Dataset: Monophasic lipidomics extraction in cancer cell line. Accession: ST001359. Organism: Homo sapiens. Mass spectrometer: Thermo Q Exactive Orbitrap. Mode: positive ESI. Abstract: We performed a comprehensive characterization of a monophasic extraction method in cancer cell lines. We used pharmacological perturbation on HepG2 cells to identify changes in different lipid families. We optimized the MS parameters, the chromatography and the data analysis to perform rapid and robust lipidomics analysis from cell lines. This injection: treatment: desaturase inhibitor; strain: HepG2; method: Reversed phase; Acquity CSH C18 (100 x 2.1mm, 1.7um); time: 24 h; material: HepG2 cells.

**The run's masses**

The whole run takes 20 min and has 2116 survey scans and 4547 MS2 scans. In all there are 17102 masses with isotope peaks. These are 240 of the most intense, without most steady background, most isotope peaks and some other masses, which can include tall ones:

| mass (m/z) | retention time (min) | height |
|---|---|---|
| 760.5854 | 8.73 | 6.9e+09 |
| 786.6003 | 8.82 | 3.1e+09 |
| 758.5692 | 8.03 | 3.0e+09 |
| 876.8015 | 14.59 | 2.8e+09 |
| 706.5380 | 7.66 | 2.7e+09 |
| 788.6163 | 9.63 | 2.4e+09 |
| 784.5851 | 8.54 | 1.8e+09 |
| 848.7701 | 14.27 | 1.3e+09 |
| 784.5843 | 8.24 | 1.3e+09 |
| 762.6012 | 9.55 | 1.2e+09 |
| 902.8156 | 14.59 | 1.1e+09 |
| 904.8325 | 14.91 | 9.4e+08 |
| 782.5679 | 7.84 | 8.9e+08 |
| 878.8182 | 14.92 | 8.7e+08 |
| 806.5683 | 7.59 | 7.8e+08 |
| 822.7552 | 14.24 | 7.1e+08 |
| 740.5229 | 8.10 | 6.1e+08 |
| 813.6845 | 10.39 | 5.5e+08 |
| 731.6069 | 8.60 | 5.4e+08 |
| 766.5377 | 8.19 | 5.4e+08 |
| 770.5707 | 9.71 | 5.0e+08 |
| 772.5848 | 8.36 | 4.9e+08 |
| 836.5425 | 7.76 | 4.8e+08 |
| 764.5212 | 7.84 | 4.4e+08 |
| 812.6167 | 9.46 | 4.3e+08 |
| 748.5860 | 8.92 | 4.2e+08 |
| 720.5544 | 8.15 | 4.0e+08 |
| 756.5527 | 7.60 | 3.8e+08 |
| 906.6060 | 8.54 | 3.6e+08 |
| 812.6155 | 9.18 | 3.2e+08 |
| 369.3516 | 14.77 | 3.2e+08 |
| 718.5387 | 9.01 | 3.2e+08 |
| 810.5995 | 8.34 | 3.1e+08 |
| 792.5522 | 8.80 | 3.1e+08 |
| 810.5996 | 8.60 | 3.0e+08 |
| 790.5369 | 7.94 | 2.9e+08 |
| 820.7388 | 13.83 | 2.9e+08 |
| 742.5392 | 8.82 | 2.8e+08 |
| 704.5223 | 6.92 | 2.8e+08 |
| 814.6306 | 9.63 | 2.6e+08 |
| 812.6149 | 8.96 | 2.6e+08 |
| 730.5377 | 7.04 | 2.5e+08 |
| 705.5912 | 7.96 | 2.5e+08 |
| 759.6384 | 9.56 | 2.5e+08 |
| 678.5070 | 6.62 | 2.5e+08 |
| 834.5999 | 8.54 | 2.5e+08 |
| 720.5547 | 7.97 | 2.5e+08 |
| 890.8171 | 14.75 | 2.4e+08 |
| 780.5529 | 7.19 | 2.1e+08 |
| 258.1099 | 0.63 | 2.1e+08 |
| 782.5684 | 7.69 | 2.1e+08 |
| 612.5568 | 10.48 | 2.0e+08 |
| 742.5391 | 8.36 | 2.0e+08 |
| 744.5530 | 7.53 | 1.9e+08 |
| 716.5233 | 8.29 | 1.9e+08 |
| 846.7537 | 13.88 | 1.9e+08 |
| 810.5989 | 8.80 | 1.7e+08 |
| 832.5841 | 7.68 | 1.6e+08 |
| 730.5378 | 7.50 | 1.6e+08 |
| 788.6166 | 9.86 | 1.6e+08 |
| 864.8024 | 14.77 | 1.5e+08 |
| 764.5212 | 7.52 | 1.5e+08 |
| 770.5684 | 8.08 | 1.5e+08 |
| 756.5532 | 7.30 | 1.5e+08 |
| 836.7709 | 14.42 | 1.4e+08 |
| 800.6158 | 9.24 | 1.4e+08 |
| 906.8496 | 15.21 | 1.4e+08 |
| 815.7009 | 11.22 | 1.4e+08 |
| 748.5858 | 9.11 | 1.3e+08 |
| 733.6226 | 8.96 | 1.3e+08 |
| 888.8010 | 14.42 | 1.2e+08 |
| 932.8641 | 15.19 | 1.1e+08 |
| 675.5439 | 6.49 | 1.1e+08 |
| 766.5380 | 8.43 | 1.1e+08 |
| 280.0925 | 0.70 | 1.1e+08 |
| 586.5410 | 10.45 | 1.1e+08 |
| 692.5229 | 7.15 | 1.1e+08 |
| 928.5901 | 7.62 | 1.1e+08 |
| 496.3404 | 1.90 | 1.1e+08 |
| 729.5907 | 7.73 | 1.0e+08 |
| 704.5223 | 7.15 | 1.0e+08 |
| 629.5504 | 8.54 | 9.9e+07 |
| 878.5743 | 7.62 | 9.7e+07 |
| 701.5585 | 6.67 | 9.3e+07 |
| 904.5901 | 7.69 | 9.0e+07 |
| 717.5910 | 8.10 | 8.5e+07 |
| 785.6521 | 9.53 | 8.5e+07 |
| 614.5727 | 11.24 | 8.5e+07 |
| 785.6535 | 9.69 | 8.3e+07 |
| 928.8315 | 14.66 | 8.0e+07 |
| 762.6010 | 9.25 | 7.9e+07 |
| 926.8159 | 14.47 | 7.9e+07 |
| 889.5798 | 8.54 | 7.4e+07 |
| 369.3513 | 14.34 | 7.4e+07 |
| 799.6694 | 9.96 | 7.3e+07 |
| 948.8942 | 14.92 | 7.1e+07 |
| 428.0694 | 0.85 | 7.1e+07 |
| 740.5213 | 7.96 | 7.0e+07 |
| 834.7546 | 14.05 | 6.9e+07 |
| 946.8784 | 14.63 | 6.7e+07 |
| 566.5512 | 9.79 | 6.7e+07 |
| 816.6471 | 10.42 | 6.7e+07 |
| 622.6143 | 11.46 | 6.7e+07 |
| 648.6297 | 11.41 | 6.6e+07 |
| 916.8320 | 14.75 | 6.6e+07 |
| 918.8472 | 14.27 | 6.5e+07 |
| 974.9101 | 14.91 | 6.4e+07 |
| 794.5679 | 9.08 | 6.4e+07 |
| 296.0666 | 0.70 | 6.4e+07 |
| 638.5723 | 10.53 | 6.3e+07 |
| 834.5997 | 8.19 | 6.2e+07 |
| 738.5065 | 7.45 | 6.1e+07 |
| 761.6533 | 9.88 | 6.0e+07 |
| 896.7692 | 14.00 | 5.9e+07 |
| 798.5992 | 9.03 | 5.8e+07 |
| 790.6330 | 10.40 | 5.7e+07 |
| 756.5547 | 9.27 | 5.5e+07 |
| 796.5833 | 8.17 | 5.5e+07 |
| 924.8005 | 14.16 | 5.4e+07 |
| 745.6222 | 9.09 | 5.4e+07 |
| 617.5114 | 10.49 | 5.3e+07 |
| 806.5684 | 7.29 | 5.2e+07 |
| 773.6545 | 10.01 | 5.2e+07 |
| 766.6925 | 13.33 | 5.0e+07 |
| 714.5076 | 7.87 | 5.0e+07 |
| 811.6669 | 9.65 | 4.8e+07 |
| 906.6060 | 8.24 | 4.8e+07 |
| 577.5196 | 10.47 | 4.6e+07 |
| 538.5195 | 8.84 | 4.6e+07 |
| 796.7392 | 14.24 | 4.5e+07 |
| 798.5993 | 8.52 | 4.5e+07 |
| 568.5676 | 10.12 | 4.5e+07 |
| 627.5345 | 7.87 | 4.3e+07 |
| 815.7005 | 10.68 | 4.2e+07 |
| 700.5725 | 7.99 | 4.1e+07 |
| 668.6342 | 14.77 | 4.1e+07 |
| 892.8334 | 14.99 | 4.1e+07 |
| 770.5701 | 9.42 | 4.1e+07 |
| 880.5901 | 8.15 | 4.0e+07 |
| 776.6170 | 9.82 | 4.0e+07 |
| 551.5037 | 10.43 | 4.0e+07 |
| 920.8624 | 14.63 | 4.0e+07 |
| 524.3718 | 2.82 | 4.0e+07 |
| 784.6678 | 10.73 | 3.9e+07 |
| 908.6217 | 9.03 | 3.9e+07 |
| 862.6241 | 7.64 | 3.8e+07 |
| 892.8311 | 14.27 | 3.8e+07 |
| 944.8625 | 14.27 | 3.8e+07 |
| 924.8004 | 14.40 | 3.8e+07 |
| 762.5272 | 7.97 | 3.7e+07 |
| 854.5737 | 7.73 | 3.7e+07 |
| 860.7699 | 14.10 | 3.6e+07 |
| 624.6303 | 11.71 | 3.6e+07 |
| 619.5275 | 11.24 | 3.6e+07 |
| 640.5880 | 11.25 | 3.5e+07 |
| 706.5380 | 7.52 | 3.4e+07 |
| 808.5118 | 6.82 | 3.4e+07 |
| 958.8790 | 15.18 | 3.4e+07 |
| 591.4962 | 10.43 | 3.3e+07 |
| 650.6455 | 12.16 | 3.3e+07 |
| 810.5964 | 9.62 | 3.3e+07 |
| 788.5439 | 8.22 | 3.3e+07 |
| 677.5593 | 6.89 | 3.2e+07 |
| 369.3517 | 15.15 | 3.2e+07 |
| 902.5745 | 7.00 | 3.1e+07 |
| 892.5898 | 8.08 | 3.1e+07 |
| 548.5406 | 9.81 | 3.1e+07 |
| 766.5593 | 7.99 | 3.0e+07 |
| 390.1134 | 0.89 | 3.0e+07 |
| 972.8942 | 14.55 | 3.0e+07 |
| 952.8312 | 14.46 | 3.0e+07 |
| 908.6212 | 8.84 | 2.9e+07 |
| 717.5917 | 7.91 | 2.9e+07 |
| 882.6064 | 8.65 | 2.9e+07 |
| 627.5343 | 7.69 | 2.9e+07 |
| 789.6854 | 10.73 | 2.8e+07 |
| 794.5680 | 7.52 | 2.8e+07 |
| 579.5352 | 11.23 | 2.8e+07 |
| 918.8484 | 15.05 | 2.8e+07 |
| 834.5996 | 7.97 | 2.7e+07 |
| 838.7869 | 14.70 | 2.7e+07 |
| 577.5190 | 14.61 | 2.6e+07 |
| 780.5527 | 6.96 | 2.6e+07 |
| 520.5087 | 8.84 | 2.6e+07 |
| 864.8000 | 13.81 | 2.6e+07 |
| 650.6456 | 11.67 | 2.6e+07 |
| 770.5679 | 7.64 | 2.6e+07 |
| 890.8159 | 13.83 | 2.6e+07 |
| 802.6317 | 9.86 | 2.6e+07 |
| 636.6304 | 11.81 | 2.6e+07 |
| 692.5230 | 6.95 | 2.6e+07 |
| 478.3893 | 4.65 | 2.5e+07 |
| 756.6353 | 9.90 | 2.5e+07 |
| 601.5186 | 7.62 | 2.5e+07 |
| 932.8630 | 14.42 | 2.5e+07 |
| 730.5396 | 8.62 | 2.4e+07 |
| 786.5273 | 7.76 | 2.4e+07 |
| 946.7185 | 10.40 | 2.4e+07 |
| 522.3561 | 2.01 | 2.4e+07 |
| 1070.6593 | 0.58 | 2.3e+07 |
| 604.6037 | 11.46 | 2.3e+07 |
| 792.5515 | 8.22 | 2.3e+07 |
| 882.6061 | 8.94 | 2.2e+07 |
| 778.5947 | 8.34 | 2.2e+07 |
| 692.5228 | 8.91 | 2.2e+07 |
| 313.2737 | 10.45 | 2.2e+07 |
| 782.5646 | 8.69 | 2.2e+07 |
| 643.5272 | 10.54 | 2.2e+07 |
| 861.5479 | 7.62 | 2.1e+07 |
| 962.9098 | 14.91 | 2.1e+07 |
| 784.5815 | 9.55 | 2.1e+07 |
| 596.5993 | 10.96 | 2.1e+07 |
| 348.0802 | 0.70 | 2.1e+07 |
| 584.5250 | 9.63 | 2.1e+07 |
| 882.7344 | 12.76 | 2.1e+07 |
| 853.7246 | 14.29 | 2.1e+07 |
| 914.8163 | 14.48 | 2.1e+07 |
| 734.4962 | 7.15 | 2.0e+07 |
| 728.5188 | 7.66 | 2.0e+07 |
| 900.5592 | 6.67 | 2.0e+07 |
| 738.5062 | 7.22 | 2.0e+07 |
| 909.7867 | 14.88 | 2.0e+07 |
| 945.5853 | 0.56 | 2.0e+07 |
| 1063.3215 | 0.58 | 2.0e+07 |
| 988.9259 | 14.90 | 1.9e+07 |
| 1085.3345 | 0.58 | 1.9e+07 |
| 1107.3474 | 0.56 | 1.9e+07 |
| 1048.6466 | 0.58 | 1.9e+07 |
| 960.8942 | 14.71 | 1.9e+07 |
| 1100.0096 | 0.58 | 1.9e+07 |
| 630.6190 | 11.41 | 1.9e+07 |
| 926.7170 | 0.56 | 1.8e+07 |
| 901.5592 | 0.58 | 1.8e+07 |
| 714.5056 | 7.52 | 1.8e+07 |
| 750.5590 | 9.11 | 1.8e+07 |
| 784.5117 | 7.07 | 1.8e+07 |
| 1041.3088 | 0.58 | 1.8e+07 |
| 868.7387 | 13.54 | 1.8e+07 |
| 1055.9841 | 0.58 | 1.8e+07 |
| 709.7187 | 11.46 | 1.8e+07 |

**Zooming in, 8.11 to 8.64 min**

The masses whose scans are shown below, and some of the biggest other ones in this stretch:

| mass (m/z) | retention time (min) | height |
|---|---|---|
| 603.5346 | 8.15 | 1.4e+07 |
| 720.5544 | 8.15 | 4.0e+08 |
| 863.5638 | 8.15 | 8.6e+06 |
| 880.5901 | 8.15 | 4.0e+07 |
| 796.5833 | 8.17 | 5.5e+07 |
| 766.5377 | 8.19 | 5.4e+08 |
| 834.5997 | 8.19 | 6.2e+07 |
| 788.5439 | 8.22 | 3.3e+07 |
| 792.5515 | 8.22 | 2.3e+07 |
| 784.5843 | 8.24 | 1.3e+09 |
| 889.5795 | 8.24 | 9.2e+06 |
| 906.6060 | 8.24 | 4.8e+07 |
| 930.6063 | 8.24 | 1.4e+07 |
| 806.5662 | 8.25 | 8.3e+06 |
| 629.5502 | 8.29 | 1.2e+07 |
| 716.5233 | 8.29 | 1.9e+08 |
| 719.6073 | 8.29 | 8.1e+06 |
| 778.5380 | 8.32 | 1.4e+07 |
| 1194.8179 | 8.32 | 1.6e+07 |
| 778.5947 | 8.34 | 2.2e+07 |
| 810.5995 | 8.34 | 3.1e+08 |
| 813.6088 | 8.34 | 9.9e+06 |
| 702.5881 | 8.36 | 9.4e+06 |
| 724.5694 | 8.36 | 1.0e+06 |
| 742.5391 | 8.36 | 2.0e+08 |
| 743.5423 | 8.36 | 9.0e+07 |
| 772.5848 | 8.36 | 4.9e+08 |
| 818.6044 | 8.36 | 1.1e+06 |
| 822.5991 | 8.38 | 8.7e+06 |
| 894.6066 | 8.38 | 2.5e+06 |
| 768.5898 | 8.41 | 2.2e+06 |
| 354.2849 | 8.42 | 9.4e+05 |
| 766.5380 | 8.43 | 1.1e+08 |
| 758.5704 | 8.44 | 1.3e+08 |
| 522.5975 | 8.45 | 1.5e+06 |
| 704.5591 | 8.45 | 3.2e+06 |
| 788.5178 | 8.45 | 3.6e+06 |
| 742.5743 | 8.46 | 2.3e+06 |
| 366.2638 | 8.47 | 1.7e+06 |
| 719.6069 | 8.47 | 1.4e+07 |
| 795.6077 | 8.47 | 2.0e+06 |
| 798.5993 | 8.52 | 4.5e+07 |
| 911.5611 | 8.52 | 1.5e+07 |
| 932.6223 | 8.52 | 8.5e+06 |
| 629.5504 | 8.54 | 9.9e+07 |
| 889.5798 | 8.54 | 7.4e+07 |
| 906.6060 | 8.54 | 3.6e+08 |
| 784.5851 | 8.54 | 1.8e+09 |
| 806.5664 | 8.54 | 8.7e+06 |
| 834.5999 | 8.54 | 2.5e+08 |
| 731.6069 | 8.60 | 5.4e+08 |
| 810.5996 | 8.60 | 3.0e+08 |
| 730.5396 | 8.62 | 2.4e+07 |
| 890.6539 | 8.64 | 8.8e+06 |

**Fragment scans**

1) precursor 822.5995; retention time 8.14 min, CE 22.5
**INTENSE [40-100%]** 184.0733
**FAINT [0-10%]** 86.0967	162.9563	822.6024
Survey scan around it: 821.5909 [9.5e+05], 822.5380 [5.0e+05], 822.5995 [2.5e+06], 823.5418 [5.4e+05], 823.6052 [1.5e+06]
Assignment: Composition C47H85NO8P+; not identified further.
Peak assignments:
- 822.6024: C47H85NO8P+ (precursor)
- 184.0733: C5H15NO4P+

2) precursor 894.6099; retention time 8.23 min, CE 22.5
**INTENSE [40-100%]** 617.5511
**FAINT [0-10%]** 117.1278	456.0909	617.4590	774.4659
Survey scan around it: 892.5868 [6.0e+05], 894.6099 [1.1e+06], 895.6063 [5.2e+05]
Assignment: [M+NH4]+ of PI 37:2, C46H85O13P (rule-based lipid annotation).
Peak assignments:
- 617.5511: C40H73O4+
- 617.4590: C34H65O9+

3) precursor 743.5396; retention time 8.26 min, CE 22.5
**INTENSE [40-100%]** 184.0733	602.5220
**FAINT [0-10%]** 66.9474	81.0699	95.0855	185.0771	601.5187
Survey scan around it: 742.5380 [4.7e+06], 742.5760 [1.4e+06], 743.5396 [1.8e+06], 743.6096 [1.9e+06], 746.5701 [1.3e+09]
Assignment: Composition C41H77NO8P+; not identified further. What was isolated is the M+1 isotope of that ion. The spectrum may be mixed.

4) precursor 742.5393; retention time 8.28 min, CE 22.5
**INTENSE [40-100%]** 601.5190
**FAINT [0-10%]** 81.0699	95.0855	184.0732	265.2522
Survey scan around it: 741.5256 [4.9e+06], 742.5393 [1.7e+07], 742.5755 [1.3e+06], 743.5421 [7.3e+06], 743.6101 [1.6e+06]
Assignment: Composition C41H77NO8P+; not identified further. Class: Glycerophospholipids.
Peak assignments:
- 601.5190: C39H69O4+
- 184.0732: C5H15NO4P+

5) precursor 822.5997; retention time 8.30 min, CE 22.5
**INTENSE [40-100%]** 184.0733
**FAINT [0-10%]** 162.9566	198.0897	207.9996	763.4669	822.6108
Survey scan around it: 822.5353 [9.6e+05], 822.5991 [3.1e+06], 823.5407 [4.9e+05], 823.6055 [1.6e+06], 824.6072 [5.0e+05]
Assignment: Composition C47H85NO8P+; not identified further. Class: Glycerophospholipids.
Peak assignments:
- 207.9996: C5H7NO6P+
- 184.0733: C5H15NO4P+

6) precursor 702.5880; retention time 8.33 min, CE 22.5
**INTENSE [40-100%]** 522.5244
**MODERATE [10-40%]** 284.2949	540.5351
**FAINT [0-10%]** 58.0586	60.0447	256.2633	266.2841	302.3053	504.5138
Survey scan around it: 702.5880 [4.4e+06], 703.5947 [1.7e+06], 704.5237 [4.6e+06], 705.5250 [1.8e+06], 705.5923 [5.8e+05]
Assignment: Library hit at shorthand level: HexCer 34:0;O2 | C40H79NO8 | [M+H]+. Class: hexosylceramide.
Peak assignments:
- 540.5351: C34H70NO3+
- 522.5244: C34H68NO2+
- 504.5138: C34H66NO+
- 284.2949: C18H38NO+
- 266.2841: C18H36N+
- 256.2633: C16H34NO+

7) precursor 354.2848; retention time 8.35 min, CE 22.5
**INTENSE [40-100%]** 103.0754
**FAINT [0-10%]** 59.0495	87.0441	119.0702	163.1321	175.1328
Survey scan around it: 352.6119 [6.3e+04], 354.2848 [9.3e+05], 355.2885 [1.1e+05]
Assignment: Ion C17H40NO6+, likely [M+NH4]+ of C17H36O6; structure open.
Structure candidates for C17H36O6 [M+NH4]+, most likely first:
- 24% CCCCOCCOCCOCOCCOCCOCCCC
- 76% other
Peak assignments:
- 175.1328: C9H19O3+
- 103.0754: C5H11O2+
- 87.0441: C4H7O2+
- 59.0495: C3H7O+

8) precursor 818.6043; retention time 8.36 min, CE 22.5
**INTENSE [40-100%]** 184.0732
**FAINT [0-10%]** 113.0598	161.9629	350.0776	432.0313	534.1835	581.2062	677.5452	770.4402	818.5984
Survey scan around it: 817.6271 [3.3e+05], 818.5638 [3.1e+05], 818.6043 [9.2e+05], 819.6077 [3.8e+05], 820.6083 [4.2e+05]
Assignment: [M+H]+ of PC O-40:7, C48H84NO7P (rule-based lipid annotation).
Peak assignments:
- 818.5984: C48H85NO7P+ (precursor)
- 184.0732: C5H15NO4P+

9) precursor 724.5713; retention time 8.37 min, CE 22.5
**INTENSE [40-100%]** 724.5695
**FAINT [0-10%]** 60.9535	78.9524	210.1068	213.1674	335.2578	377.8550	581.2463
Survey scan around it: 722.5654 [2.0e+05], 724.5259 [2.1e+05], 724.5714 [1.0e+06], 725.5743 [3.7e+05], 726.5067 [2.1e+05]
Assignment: Comes out with scan 6, and the two masses fit one molecule, C40H79NO8, as [M+H]+ there and [M+Na]+ here. That would make the ion C40H79NNaO8+.

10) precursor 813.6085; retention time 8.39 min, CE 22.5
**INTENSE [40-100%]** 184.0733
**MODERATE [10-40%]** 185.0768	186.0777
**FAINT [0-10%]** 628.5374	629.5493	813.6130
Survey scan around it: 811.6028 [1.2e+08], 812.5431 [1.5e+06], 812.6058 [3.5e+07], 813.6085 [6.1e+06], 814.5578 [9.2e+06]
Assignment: Ion formula probably C45H86N2O8P+.
Peak assignments:
- 813.6130: C45H86N2O8P+ (precursor)
- 184.0733: C5H15NO4P+

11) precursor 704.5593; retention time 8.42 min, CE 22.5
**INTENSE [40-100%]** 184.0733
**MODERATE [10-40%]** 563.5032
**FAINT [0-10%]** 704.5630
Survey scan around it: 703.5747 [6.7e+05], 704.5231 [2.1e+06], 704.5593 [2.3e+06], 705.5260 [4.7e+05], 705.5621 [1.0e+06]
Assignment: Lipid PC O-31:1 (C39H78NO7P, [M+H]+); chains and positions are not fixed. This scan alone may not settle the call.
Peak assignments:
- 704.5630: C39H79NO7P+ (precursor)
- 563.5032: C36H67O4+
- 184.0733: C5H15NO4P+

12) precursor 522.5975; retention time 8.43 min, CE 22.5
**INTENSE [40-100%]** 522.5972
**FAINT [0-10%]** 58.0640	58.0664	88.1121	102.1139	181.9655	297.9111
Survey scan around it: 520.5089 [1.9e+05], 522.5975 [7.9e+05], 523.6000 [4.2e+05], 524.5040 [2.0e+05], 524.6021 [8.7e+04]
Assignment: Ion formula probably C36H76N+.

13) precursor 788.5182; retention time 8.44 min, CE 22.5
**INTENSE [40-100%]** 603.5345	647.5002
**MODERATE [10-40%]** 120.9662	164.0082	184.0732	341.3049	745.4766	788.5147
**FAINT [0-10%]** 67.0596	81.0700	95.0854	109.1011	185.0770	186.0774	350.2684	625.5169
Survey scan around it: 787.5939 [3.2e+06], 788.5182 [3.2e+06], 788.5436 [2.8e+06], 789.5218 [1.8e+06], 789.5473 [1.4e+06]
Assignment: Ion formula probably C43H76NNaO8P+. Class: Glycerophospholipids. This scan alone may not settle the call. The spectrum may be mixed.
Peak assignments:
- 788.5147: C43H76NNaO8P+ (precursor)
- 745.4766: C41H71NaO8P+ loss of C2H5N
- 647.5002: C41H68NaO4+
- 341.3049: C21H41O3+
- 164.0082: C2H8NNaO4P+
- 81.0700: C6H9+

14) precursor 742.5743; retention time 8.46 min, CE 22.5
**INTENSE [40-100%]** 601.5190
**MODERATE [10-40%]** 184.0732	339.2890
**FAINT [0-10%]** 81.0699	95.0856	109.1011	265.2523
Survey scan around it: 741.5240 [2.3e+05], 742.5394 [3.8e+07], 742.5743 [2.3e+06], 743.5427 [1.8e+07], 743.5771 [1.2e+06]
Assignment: Ion C42H81NO7P+, likely [M+H]+ of C42H80NO7P; structure open. Class: Glycerophospholipids. The spectrum may be mixed.
Peak assignments:
- 601.5190: C39H69O4+
- 339.2890: C21H39O3+
- 184.0732: C5H15NO4P+
- 95.0856: C7H11+

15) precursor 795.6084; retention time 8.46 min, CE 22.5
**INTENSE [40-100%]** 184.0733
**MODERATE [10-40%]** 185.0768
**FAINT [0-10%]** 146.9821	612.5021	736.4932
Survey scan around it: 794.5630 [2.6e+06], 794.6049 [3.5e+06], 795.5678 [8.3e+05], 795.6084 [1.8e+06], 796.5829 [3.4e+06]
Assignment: Likely the lipid PC O-38:5 (C46H84NO7P, [M+H]+). What was isolated is the M+1 isotope of that ion.

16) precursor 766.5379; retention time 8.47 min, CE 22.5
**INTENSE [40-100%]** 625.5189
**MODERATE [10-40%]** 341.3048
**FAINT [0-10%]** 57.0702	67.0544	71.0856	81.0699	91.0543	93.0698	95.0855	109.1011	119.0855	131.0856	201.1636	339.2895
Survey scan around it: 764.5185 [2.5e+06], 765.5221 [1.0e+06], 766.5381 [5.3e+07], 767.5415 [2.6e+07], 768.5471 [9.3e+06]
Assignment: phosphatidylethanolamine; PE 38:5; C43H76NO8P; [M+H]+.
Peak assignments:
- 625.5189: C41H69O4+
- 341.3048: C21H41O3+
- 95.0855: C7H11+

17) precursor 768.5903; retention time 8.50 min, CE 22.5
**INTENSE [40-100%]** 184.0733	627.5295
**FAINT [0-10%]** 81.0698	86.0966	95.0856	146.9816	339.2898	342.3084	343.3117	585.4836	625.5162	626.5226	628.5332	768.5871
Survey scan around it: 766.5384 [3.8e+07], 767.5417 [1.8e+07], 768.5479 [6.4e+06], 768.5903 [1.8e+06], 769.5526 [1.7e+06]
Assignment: Ion C44H83NO7P+, likely [M+H]+ of C44H82NO7P; structure open. Class: Glycerophospholipids. This scan alone may not settle the call. The spectrum may be mixed.
Peak assignments:
- 768.5871: C44H83NO7P+ (precursor)
- 339.2898: C21H39O3+
- 184.0733: C5H15NO4P+
- 95.0856: C7H11+
- 86.0966: C5H12N+

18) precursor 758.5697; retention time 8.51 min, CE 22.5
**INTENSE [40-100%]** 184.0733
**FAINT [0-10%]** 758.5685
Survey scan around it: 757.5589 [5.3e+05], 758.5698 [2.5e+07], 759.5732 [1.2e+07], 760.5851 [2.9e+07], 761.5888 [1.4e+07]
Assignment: Ion C42H81NO8P+, likely [M+H]+ of C42H80NO8P; structure open. Class: Glycerophospholipids.
Peak assignments:
- 758.5685: C42H81NO8P+ (precursor)
- 184.0733: C5H15NO4P+

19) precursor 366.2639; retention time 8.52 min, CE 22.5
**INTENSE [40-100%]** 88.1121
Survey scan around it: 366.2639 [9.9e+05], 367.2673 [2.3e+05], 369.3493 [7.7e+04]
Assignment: Ion formula probably C21H36NO4+.
Structure candidates for C21H32O4 [M+NH4]+, most likely first:
- 15% CC(=O)C1(O)CCC2C3CCC4CC(O)CCC4(C)C3C(=O)CC21C
- 85% other
Peak assignments:
- 88.1121: C5H14N+

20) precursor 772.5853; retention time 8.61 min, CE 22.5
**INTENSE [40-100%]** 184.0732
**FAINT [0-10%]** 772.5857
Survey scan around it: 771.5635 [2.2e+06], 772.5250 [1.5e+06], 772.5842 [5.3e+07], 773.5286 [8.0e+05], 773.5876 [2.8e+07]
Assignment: Ion C43H83NO8P+, likely [M+H]+ of C43H82NO8P; structure open. Class: Glycerophospholipids.
Peak assignments:
- 772.5857: C43H83NO8P+ (precursor)
- 184.0732: C5H15NO4P+

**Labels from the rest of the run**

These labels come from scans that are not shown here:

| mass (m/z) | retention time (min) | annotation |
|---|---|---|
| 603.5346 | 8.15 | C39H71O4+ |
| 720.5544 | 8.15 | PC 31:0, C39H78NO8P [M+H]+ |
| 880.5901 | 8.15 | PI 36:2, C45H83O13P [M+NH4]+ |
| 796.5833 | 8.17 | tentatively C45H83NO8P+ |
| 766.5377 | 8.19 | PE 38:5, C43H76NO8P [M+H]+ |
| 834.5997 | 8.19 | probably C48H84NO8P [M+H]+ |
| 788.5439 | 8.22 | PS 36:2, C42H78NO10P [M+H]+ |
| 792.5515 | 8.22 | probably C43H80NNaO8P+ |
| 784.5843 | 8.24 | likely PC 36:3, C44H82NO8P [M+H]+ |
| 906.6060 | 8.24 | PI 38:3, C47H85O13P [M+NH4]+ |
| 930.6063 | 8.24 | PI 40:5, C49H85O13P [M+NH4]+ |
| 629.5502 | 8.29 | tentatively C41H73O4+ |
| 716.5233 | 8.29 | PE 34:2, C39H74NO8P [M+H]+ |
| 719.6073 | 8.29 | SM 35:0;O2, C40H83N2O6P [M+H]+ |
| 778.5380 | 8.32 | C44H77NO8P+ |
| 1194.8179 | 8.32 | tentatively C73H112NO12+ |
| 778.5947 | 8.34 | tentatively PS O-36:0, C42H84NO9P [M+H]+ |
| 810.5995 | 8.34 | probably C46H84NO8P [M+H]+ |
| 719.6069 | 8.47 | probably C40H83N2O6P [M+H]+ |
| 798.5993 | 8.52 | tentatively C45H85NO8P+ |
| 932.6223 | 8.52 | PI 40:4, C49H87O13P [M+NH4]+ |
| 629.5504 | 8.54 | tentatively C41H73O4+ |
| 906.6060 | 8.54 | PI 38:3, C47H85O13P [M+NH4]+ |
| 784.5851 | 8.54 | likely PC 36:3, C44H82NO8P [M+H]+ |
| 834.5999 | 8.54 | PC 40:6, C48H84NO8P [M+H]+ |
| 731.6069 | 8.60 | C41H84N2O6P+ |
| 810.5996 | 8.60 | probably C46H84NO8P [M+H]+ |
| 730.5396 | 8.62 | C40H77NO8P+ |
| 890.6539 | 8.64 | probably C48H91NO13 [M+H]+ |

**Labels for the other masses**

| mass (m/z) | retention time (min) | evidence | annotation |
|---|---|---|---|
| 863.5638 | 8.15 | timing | probably [M+H]+ of the molecule that gives 880.5901 (PI 36:2) |
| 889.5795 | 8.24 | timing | probably [M+H]+ of the molecule that gives 906.6060 (PI 38:3) |
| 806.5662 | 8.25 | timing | probably [M+Na]+ of the molecule that gives 784.5843 (likely PC 36:3) |
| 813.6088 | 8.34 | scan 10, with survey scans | probably an isotope peak of 810.5995, and not the ion that its scan alone suggests |
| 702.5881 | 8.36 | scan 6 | putatively HexCer 34:0;O2, C40H79NO8 [M+H]+ |
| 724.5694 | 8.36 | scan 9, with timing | probably [M+Na]+ of the molecule that gives 702.5881 (putatively HexCer 34:0;O2) |
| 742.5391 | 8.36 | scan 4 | C41H77NO8P+ |
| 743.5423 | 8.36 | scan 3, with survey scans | probably an isotope peak of 742.5391 |
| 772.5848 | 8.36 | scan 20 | probably C43H82NO8P [M+H]+ |
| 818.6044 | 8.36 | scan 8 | PC O-40:7, C48H84NO7P [M+H]+ |
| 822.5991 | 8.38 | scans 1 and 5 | C47H85NO8P+ |
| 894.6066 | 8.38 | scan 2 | PI 37:2, C46H85O13P [M+NH4]+ |
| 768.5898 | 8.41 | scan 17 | probably C44H82NO7P [M+H]+ (the spectrum may be mixed) |
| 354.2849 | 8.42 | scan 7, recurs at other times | probably C17H36O6 [M+NH4]+ (perhaps background, or a peak's tail) |
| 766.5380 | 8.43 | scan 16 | PE 38:5, C43H76NO8P [M+H]+ |
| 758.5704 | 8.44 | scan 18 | probably C42H80NO8P [M+H]+ |
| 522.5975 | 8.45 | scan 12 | tentatively C36H76N+ |
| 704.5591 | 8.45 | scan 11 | likely PC O-31:1, C39H78NO7P [M+H]+ |
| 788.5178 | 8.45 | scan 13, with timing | probably [M+Na]+ of the molecule that gives 766.5380 (PE 38:5) |
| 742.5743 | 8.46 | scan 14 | probably C42H80NO7P [M+H]+ (the spectrum may be mixed) |
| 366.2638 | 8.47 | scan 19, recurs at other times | tentatively C21H36NO4+ (perhaps background, or a peak's tail) |
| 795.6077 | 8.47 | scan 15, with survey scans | probably an isotope peak of 794.6044 |
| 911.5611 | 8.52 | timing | probably [M+Na]+ of the molecule that gives 906.6060 (PI 38:3) |
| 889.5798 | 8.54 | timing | probably [M+H]+ of the molecule that gives 906.6060 (PI 38:3) |
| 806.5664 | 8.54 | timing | probably [M+Na]+ of the molecule that gives 784.5851 (likely PC 36:3) |

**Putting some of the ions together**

- At 8.15 min, 2 masses probably come from one molecule, PI 36:2 (C45H83O13P): 880.5901 [M+NH4]+ and 863.5638 [M+H]+.
- At 8.24 min, 2 masses probably come from one molecule, likely PC 36:3 (C44H82NO8P): 784.5843 [M+H]+ and 806.5662 [M+Na]+.
- At 8.24 min, 2 masses probably come from one molecule, PI 38:3 (C47H85O13P): 906.6060 [M+NH4]+ and 889.5795 [M+H]+.
- At 8.36 min, 2 masses probably come from one molecule, putatively HexCer 34:0;O2 (C40H79NO8): 702.5881 [M+H]+ and 724.5694 [M+Na]+.
- At 8.43 min, 2 masses probably come from one molecule, PE 38:5 (C43H76NO8P): 766.5380 [M+H]+ and 788.5178 [M+Na]+.
- At 8.54 min, 3 masses probably come from one molecule, PI 38:3 (C47H85O13P): 906.6060 [M+NH4]+, 889.5798 [M+H]+ and 911.5611 [M+Na]+.
- At 8.54 min, 2 masses probably come from one molecule, likely PC 36:3 (C44H82NO8P): 784.5851 [M+H]+ and 806.5664 [M+Na]+.